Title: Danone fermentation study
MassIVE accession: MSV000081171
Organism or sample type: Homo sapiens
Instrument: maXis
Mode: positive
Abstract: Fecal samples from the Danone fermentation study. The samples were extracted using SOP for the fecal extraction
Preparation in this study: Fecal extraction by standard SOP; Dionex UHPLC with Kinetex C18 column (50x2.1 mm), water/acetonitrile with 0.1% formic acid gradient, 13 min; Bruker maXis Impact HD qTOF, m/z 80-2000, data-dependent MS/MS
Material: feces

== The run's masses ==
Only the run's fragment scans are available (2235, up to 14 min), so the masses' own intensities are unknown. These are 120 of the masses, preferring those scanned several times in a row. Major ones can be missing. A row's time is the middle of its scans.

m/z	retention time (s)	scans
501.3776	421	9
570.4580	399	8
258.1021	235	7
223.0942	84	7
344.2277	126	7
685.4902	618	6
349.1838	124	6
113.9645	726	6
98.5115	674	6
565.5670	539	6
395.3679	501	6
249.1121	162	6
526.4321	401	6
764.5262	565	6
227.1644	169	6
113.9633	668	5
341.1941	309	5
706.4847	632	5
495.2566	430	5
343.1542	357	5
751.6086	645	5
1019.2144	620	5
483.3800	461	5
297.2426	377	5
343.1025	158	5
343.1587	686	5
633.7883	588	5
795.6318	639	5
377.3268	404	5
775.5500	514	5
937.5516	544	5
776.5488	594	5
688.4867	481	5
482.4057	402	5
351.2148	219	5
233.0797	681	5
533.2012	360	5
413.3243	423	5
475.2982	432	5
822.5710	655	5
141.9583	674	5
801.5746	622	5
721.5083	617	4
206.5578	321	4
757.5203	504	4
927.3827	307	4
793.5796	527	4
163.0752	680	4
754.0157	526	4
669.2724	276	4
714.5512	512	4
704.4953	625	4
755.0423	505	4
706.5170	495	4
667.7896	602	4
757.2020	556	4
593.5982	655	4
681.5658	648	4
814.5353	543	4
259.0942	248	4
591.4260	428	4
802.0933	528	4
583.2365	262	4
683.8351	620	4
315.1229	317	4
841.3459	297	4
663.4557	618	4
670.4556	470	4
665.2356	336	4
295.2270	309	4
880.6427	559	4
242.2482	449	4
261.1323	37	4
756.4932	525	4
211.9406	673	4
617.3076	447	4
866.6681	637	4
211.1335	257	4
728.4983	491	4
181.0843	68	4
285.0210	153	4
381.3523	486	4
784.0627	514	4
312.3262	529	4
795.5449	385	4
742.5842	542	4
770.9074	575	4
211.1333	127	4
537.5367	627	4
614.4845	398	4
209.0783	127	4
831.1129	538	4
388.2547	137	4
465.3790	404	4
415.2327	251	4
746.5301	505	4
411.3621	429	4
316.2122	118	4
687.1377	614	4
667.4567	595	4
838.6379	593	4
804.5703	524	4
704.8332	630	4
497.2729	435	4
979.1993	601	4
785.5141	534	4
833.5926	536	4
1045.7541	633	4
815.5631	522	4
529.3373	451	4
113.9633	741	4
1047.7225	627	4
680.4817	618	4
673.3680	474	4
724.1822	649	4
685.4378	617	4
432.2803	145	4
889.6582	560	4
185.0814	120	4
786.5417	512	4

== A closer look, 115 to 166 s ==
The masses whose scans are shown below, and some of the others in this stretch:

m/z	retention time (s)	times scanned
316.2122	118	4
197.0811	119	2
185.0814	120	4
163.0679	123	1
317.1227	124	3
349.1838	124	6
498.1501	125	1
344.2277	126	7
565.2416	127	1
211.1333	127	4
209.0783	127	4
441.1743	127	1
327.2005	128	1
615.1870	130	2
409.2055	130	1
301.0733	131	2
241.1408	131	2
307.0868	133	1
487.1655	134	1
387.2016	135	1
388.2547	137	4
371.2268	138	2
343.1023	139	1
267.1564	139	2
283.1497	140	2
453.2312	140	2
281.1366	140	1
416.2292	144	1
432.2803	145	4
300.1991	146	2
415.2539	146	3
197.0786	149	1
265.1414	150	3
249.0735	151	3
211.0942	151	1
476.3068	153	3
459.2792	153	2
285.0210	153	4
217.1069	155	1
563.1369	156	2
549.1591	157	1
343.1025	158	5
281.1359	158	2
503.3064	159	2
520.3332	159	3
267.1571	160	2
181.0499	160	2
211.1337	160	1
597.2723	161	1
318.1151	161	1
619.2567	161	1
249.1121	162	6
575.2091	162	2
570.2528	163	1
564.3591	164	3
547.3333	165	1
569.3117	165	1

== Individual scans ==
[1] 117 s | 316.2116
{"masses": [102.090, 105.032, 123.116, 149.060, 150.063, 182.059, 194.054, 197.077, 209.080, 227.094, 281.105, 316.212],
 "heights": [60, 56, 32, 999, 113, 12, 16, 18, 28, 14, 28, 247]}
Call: Ion formula probably C16H30NO5+. This scan alone may not settle the call. Confidence 0.87.
Assigned peaks:
- 102.090: C5H12NO+
- 149.060: C9H9O2+
- 316.212: precursor

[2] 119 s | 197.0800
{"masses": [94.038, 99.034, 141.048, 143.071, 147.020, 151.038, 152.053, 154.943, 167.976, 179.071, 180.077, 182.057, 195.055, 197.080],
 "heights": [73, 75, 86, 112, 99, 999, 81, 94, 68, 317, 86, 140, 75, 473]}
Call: Ion C10H13O4+, likely [M+H]+ of C10H12O4; structure open. Confidence 0.79.
Assigned peaks:
- 143.071: C7H11O3+ (loss of C3H2O)
- 151.038: C8H7O3+ (loss of C2H6O)
- 182.057: C9H10O4+•
- 197.080: precursor

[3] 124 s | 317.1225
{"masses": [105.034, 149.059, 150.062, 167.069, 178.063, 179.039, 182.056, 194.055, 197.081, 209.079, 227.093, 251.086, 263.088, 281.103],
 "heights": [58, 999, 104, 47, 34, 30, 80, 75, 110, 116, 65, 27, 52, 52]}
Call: Ion C14H21O8+, likely [M+H]+ of C14H20O8; structure open. This scan alone may not settle the call. Confidence 0.83.
Assigned peaks:
- 105.034: C7H5O+
- 149.059: C9H9O2+
- 167.069: C9H11O3+
- 197.081: C10H13O4+
- 281.103: C14H17O6+ (loss of 2 H2O)

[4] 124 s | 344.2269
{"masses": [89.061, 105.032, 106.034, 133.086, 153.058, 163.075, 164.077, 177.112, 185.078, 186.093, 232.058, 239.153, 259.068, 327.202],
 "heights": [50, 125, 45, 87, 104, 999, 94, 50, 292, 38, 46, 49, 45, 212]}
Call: Tentatively heptaethylene glycol, OCCOCCOCCOCCOCCOCCOCCO (C14H30O8, [M+NH4]+). This scan alone may not settle the call. Confidence 0.52.
Chance of each structure for C14H30O8 [M+NH4]+:
- heptaethylene glycol, OCCOCCOCCOCCOCCOCCOCCO: 0.52
- something else: 0.48
Assigned peaks:
- 133.086: C6H13O3+
- 163.075: C10H11O2+
- 177.112: C8H17O4+
- 327.202: C14H31O8+ (loss of NH3)

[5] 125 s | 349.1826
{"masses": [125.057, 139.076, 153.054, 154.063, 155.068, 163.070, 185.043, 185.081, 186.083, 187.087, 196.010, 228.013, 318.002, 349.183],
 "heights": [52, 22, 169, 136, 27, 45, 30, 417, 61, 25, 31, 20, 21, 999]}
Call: Appears at about the same time as scan 4, and together they fit one molecule, C14H30O8, as [M+NH4]+ there and [M+Na]+ here. Tentatively heptaethylene glycol, OCCOCCOCCOCCOCCOCCOCCO or a related isomer (C14H30O8, [M+Na]+). This ion alone may not settle the call. Confidence 0.67.
Assigned peaks:
- 125.057: C5H10NaO2+
- 139.076: C8H11O2+
- 153.054: C8H9O3+
- 154.063: C8H10O3+•
- 185.081: C9H13O4+
- 349.183: precursor

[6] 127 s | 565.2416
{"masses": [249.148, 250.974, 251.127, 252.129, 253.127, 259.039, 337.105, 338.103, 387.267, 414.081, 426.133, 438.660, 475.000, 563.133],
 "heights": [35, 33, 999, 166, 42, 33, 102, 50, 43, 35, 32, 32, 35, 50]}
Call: Ion formula probably C30H38NaO9+. This scan alone may not settle the call. Confidence 0.77.
Chance of each structure for C30H38O9 [M+Na]+:
- 7-Deacetoxy-7-Oxokhivorin, CC(=O)OC1CC(OC(C)=O)C2(C)C(CC(=O)C3(C)C2CCC2(C)C(c4ccoc4)OC(=O)C4OC423)C1(C)C: 0.16
- something else: 0.84
Assigned peaks:
- 251.127: C14H19O4+
- 253.127: C10H21O7+

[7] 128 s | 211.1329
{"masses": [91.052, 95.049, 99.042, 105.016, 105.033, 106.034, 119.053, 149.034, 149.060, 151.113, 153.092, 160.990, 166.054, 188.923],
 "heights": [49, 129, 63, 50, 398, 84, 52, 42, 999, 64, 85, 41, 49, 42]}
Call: Ion C12H19O3+, likely [M+H]+ of C12H18O3; structure open. This scan alone may not settle the call. Confidence 0.89.
Assigned peaks:
- 95.049: C6H7O+
- 105.033: C7H5O+
- 149.060: C9H9O2+
- 153.092: C9H13O2+ (loss of C3H6O)

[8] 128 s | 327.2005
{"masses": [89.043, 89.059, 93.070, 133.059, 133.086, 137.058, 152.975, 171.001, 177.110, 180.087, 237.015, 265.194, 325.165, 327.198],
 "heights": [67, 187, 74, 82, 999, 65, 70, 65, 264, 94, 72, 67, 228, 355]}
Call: Comes out with scan 4, and together they fit one molecule, C14H30O8, as [M+NH4]+ there and [M+H]+ here. C14H30O8, seen as [M+H]+; assigned to heptaethylene glycol, OCCOCCOCCOCCOCCOCCOCCO. Confidence 0.96.
Chance of each structure for C14H30O8 [M+H]+:
- heptaethylene glycol, OCCOCCOCCOCCOCCOCCOCCO: 0.96
- something else: 0.04
Assigned peaks:
- 89.059: C4H9O2+ from *CCOCCO
- 93.070: C7H9+
- 133.086: C6H13O3+ from *CCOCCOCCO
- 327.198: precursor

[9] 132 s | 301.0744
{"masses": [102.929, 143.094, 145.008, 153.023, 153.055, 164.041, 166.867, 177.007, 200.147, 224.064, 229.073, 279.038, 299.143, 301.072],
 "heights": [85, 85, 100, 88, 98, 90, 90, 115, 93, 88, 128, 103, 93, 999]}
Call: Ion formula probably C16H14ClN2O2+. This scan alone may not settle the call.

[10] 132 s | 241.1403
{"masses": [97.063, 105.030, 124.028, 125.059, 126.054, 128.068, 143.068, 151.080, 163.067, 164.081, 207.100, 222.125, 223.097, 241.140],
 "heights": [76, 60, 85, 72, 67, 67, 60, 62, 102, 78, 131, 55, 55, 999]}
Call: Ion formula probably C11H22NaO4+. This scan alone may not settle the call.

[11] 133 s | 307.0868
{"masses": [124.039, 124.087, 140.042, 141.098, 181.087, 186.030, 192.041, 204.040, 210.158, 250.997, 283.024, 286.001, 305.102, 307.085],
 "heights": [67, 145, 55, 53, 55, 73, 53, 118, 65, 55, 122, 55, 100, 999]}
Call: Composition C13H15N4O3S+; not identified further. This scan alone may not settle the call.

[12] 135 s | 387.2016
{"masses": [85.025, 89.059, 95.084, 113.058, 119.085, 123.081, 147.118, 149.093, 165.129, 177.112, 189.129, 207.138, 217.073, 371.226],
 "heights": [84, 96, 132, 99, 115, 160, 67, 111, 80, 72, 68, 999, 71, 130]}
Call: Ion C19H31O8+, likely [M+H]+ of C19H30O8; structure open. Confidence 0.83.
Chance of each structure for C19H30O8 [M+H]+:
- Citroside A, CC(=O)C=C=C1C(C)(C)CC(O)CC1(C)OC1OC(CO)C(O)C(O)C1O: 0.15
- CC(=O)C=C(O)C1=C(C)CC(OC2OC(CO)C(O)C(O)C2O)CC1(C)C: 0.04
- Macarangioside D, CC(C=CC1C(CO)=CC(=O)CC1(C)C)OC1OC(CO)C(O)C(O)C1O: 0.04
- something else: 0.77
Assigned peaks:
- 89.059: C4H9O2+
- 119.085: C9H11+
- 123.081: C8H11O+
- 177.112: C8H17O4+
- 207.138: C13H19O2+

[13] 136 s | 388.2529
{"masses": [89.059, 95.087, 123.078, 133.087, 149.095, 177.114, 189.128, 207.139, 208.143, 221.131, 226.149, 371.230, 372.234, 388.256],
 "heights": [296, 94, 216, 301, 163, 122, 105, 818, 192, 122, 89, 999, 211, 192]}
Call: Ion formula probably C16H38NO9+. This scan alone may not settle the call.

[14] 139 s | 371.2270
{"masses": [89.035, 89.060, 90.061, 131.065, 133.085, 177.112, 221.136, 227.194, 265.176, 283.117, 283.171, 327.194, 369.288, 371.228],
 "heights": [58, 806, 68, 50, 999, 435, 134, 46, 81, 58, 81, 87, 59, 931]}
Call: Composition C16H35O9+; not identified further. This scan alone may not settle the call. Confidence 0.97.
Assigned peaks:
- 89.060: C4H9O2+
- 133.085: C6H13O3+
- 177.112: C8H17O4+
- 371.228: precursor

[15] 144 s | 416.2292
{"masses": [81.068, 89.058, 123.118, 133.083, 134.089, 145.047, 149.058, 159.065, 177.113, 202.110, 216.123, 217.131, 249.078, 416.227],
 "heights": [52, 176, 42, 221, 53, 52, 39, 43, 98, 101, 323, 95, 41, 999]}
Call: Composition C20H34NO8+; not identified further. This scan alone may not settle the call.

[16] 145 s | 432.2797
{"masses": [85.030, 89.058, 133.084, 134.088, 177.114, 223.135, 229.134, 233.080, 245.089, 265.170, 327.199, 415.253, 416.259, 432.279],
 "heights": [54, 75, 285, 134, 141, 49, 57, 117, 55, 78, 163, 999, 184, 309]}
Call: Ion formula probably C18H42NO10+. This ion alone may not settle the call. Confidence 0.73.
Assigned peaks:
- 177.114: C11H15NO+•
- 327.199: C14H31O8+
- 415.253: C18H39O10+ (loss of NH3)
- 432.279: precursor

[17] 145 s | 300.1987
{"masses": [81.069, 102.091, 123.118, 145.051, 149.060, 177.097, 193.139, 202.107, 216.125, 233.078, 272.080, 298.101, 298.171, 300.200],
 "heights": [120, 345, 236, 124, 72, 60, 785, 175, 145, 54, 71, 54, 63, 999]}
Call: Low-mass fragments fit 123.118 C9H15+, 81.069 C6H9+.

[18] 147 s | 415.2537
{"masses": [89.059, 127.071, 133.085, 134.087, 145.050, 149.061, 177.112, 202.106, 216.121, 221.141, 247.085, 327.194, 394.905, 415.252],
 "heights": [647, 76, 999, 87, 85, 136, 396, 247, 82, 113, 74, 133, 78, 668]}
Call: [M+H]+ of C18H38O10, probably Nonaethylene glycol, OCCOCCOCCOCCOCCOCCOCCOCCOCCO. This scan alone may not settle the call. Confidence 0.74.
Chance of each structure for C18H38O10 [M+H]+:
- Nonaethylene glycol, OCCOCCOCCOCCOCCOCCOCCOCCOCCO: 0.74
- OCCOCCOCCOCC(COCCO)COCCOCCOCCO: 0.03
- OCCOCCOCCOCCOCCOCC(O)CCC(CO)(CO)CO: 0.03
- something else: 0.20
Assigned peaks:
- 89.059: C4H9O2+ from *CCOCCO
- 133.085: C6H13O3+ from *CCOCCOCCO
- 177.112: C8H17O4+ from *CCOCCOCCOCCO
- 415.252: precursor

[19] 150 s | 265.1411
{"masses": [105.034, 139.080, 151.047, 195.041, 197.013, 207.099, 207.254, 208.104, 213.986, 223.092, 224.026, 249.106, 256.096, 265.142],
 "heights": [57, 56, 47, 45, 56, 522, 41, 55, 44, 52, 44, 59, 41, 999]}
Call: Ion formula probably C13H22NaO4+. Confidence 0.63.
Assigned peaks:
- 105.034: C7H5O+
- 207.099: C10H16NaO3+ (loss of C3H6O)
- 265.142: precursor

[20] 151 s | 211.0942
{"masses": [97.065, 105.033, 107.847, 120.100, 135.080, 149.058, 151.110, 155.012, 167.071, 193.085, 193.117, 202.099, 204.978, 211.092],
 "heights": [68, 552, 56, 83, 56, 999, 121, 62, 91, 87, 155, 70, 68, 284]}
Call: Ion formula probably C9H16NaO4+. This scan alone may not settle the call. Confidence 0.83.
Assigned peaks:
- 97.065: C6H9O+
- 105.033: C7H5O+
- 135.080: C9H11O+
- 149.058: C7H10NaO2+ (loss of C2H6O2)
- 211.092: precursor

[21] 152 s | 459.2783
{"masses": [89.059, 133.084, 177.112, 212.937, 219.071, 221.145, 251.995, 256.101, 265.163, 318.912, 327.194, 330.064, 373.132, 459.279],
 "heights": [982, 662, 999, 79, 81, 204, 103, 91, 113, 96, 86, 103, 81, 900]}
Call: [M+H]+ of C20H42O11, probably decaethylene glycol, OCCOCCOCCOCCOCCOCCOCCOCCOCCOCCO. Confidence 0.70.
Chance of each structure for C20H42O11 [M+H]+:
- decaethylene glycol, OCCOCCOCCOCCOCCOCCOCCOCCOCCOCCO: 0.70
- something else: 0.30
Assigned peaks:
- 89.059: C4H9O2+ from *CCOCCO
- 177.112: C8H17O4+ from *CCOCCOCCOCCO
- 265.163: C12H25O6+ from *CCOCCOCCOCCOCCOCCO
- 459.279: precursor

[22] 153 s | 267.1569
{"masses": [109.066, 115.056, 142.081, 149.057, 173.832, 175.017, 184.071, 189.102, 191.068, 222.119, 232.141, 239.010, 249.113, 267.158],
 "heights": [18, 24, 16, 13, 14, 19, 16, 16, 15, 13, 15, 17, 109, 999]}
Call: Composition C13H24NaO4+; not identified further. This scan alone may not settle the call.

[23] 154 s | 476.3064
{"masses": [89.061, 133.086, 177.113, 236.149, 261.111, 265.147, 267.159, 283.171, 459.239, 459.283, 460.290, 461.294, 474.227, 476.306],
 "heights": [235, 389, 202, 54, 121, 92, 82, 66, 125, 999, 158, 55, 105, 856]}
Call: Elutes with scan 21, and the two masses fit one molecule, C20H42O11, as [M+H]+ there and [M+NH4]+ here. So this ion is probably C20H46NO11+.

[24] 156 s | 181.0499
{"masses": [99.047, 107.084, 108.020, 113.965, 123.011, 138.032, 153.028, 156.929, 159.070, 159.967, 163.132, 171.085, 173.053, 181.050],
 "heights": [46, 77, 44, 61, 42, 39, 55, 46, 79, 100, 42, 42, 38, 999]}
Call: Ion formula probably C9H9O4+. This scan alone may not settle the call.

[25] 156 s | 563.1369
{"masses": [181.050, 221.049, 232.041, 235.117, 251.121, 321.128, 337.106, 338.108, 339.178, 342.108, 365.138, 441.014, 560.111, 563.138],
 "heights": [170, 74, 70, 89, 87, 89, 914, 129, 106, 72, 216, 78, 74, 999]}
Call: Ion formula probably C24H28NaO14+. This scan alone may not settle the call. Confidence 0.78.
Assigned peaks:
- 181.050: C9H9O4+
- 235.117: C10H19O6+
- 563.138: precursor

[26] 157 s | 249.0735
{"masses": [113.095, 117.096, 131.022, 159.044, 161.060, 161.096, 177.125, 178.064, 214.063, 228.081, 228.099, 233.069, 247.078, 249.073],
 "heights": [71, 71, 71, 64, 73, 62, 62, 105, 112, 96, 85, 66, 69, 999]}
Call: Ion formula probably C11H14NaO5+. This scan alone may not settle the call.

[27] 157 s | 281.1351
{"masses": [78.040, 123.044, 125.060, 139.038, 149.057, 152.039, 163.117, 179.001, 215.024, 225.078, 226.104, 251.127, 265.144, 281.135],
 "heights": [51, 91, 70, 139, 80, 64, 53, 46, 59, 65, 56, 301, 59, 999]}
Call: Low-mass fragments fit 125.060 C7H9O2+.

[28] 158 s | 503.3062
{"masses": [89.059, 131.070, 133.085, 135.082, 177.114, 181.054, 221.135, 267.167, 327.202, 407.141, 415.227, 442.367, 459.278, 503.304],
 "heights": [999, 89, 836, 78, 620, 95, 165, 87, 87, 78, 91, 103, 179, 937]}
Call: [M+H]+ of C22H46O12, probably undecaethylene glycol, OCCOCCOCCOCCOCCOCCOCCOCCOCCOCCOCCO. Confidence 0.83.
Chance of each structure for C22H46O12 [M+H]+:
- undecaethylene glycol, OCCOCCOCCOCCOCCOCCOCCOCCOCCOCCOCCO: 0.83
- something else: 0.17
Assigned peaks:
- 89.059: C4H9O2+ from *CCOCCO
- 131.070: C6H11O3+
- 133.085: C6H13O3+ from *CCOCCOCCO
- 327.202: C14H31O8+ from *OCCOCCOCCOCCOCCOCCOCCO
- 459.278: C20H43O11+ (loss of C2H4O)
- 503.304: precursor

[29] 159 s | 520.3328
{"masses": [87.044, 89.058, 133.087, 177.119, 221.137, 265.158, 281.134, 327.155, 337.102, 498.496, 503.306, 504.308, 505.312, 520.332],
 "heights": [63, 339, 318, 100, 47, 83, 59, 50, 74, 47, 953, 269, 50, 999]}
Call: Elutes with scan 28, and the two masses fit one molecule, C22H46O12, as [M+H]+ there and [M+NH4]+ here. [M+NH4]+ of C22H46O12, probably undecaethylene glycol, OCCOCCOCCOCCOCCOCCOCCOCCOCCOCCOCCO. This scan alone may not settle the call. Confidence 0.78.
Chance of each structure for C22H46O12 [M+NH4]+:
- undecaethylene glycol, OCCOCCOCCOCCOCCOCCOCCOCCOCCOCCOCCO: 0.78
- something else: 0.22
Assigned peaks:
- 87.044: C4H7O2+
- 133.087: C6H13O3+ from *CCOCCOCCO
- 221.137: C10H21O5+ from *CCOCCOCCOCCOCCO
- 265.158: C19H21O+
- 503.306: C22H47O12+ (loss of NH3)
- 520.332: precursor

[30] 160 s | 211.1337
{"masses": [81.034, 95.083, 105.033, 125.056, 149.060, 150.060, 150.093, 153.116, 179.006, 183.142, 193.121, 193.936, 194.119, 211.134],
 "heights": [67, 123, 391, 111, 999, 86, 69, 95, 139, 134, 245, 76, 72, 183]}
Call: Ion formula probably C12H19O3+. Confidence 0.60.
Assigned peaks:
- 81.034: C5H5O+
- 105.033: C7H5O+
- 149.060: C9H9O2+
- 193.121: C12H17O2+ (loss of H2O)
- 211.134: precursor

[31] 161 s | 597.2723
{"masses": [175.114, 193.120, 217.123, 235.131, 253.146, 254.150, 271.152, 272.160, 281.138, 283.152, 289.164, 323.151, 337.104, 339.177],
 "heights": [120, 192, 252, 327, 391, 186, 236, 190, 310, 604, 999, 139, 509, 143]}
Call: Ion formula probably C26H45O15+. This scan alone may not settle the call.

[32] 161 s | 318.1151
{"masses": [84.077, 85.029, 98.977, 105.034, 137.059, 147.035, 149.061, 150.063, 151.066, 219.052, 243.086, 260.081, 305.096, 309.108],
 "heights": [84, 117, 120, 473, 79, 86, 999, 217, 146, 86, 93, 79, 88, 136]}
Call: Low-mass fragments fit 85.029 C4H5O2+.

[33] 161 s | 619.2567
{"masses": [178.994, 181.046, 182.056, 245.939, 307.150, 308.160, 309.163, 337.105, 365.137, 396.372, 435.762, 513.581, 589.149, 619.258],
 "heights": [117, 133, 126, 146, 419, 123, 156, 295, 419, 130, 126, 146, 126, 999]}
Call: Ion formula probably C26H44NaO15+. This ion alone may not settle the call.

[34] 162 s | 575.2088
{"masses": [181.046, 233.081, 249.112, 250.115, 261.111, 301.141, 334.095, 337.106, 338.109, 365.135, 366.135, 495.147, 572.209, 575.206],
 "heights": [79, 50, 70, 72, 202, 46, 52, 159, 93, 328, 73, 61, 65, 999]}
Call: Ion formula probably C27H36NaO12+. This scan alone may not settle the call. Confidence 0.81.
Assigned peaks:
- 181.046: C7H10NaO4+
- 233.081: C13H13O4+
- 249.112: C14H17O4+
- 365.135: C20H22NaO5+
- 575.206: precursor

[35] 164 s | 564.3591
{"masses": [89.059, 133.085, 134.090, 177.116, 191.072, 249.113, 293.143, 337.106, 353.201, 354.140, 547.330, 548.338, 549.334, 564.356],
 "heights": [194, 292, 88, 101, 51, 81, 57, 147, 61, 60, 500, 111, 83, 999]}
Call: [M+NH4]+ of C24H50O13, probably dodecaethylene glycol, OCCOCCOCCOCCOCCOCCOCCOCCOCCOCCOCCOCCO. Confidence 0.83.
Chance of each structure for C24H50O13 [M+NH4]+:
- dodecaethylene glycol, OCCOCCOCCOCCOCCOCCOCCOCCOCCOCCOCCOCCO: 0.83
- COC(COCCOCCOCCOCCOCCOCCOCCOCCOCCOCCO)OC: 0.05
- something else: 0.12
Assigned peaks:
- 89.059: C4H9O2+ from *CCOCCO
- 133.085: C6H13O3+ from *CCOCCOCCO
- 191.072: C14H9N+•
- 249.113: C14H17O4+
- 547.330: C24H51O13+ (loss of NH3)
- 564.356: precursor

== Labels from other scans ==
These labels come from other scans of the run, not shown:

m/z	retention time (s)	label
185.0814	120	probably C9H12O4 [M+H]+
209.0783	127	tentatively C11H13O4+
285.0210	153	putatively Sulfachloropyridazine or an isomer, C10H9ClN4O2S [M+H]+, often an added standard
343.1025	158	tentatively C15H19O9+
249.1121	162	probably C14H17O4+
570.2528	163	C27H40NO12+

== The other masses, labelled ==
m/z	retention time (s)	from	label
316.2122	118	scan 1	tentatively C16H30NO5+
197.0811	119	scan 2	probably C10H12O4 [M+H]+
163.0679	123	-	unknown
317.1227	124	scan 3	probably C14H20O8 [M+H]+
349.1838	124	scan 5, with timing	probably [M+Na]+ of the molecule that gives 327.2005 (heptaethylene glycol), usually a lab contaminant
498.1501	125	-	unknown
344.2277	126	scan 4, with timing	probably [M+NH4]+ of the molecule that gives 327.2005 (heptaethylene glycol), usually a lab contaminant
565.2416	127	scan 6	tentatively C30H38NaO9+
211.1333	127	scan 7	probably C12H18O3 [M+H]+
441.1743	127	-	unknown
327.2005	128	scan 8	heptaethylene glycol, C14H30O8 [M+H]+, usually a lab contaminant
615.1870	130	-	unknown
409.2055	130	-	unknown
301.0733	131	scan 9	tentatively C16H14ClN2O2+
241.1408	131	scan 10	tentatively C11H22NaO4+
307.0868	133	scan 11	probably C13H15N4O3S+
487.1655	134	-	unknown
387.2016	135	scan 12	probably C19H30O8 [M+H]+
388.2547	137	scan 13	tentatively C16H38NO9+
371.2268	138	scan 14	probably C16H35O9+, in a PEG-type series, so probably a contaminant
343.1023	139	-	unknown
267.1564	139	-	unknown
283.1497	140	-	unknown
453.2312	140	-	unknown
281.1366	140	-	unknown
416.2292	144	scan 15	probably C20H34NO8+
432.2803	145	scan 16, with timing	probably [M+NH4]+ of the molecule that gives 415.2539 (likely Nonaethylene glycol), usually a lab contaminant
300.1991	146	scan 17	unknown
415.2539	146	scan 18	likely Nonaethylene glycol, C18H38O10 [M+H]+, usually a lab contaminant
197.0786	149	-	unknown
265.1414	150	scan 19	tentatively C13H22NaO4+
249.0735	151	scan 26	tentatively C11H14NaO5+
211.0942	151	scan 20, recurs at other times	tentatively C9H16NaO4+ (perhaps background, or a peak's tail)
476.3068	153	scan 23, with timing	probably [M+NH4]+ of the molecule that gives 459.2792 (likely decaethylene glycol), usually a lab contaminant
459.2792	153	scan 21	likely decaethylene glycol, C20H42O11 [M+H]+, usually a lab contaminant
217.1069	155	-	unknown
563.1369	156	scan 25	tentatively C24H28NaO14+
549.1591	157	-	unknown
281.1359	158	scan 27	unknown
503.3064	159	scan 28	likely undecaethylene glycol, C22H46O12 [M+H]+, usually a lab contaminant
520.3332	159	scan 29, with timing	probably [M+NH4]+ of the molecule that gives 503.3064 (likely undecaethylene glycol), usually a lab contaminant
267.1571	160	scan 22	probably C13H24NaO4+
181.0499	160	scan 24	tentatively C9H9O4+
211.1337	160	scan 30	tentatively C12H19O3+
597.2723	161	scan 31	tentatively C26H45O15+
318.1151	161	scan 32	unknown
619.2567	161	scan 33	tentatively C26H44NaO15+
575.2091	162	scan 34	tentatively C27H36NaO12+
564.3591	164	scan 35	likely dodecaethylene glycol, C24H50O13 [M+NH4]+, usually a lab contaminant
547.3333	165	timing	probably [M+H]+ of the molecule that gives 564.3591 (likely dodecaethylene glycol), usually a lab contaminant
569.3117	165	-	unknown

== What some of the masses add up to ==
- At 128 s, 3 masses probably come from one molecule, heptaethylene glycol (C14H30O8), usually a lab contaminant: 327.2005 [M+H]+, 349.1838 [M+Na]+ and 344.2277 [M+NH4]+.
- At 146 s, 2 masses probably come from one molecule, likely Nonaethylene glycol (C18H38O10), usually a lab contaminant: 415.2539 [M+H]+ and 432.2803 [M+NH4]+.
- At 153 s, 2 masses probably come from one molecule, likely decaethylene glycol (C20H42O11), usually a lab contaminant: 459.2792 [M+H]+ and 476.3068 [M+NH4]+.
- At 159 s, 2 masses probably come from one molecule, likely undecaethylene glycol (C22H46O12), usually a lab contaminant: 503.3064 [M+H]+ and 520.3332 [M+NH4]+.
- At 164 s, 2 masses probably come from one molecule, likely dodecaethylene glycol (C24H50O13), usually a lab contaminant: 564.3591 [M+NH4]+ and 547.3333 [M+H]+.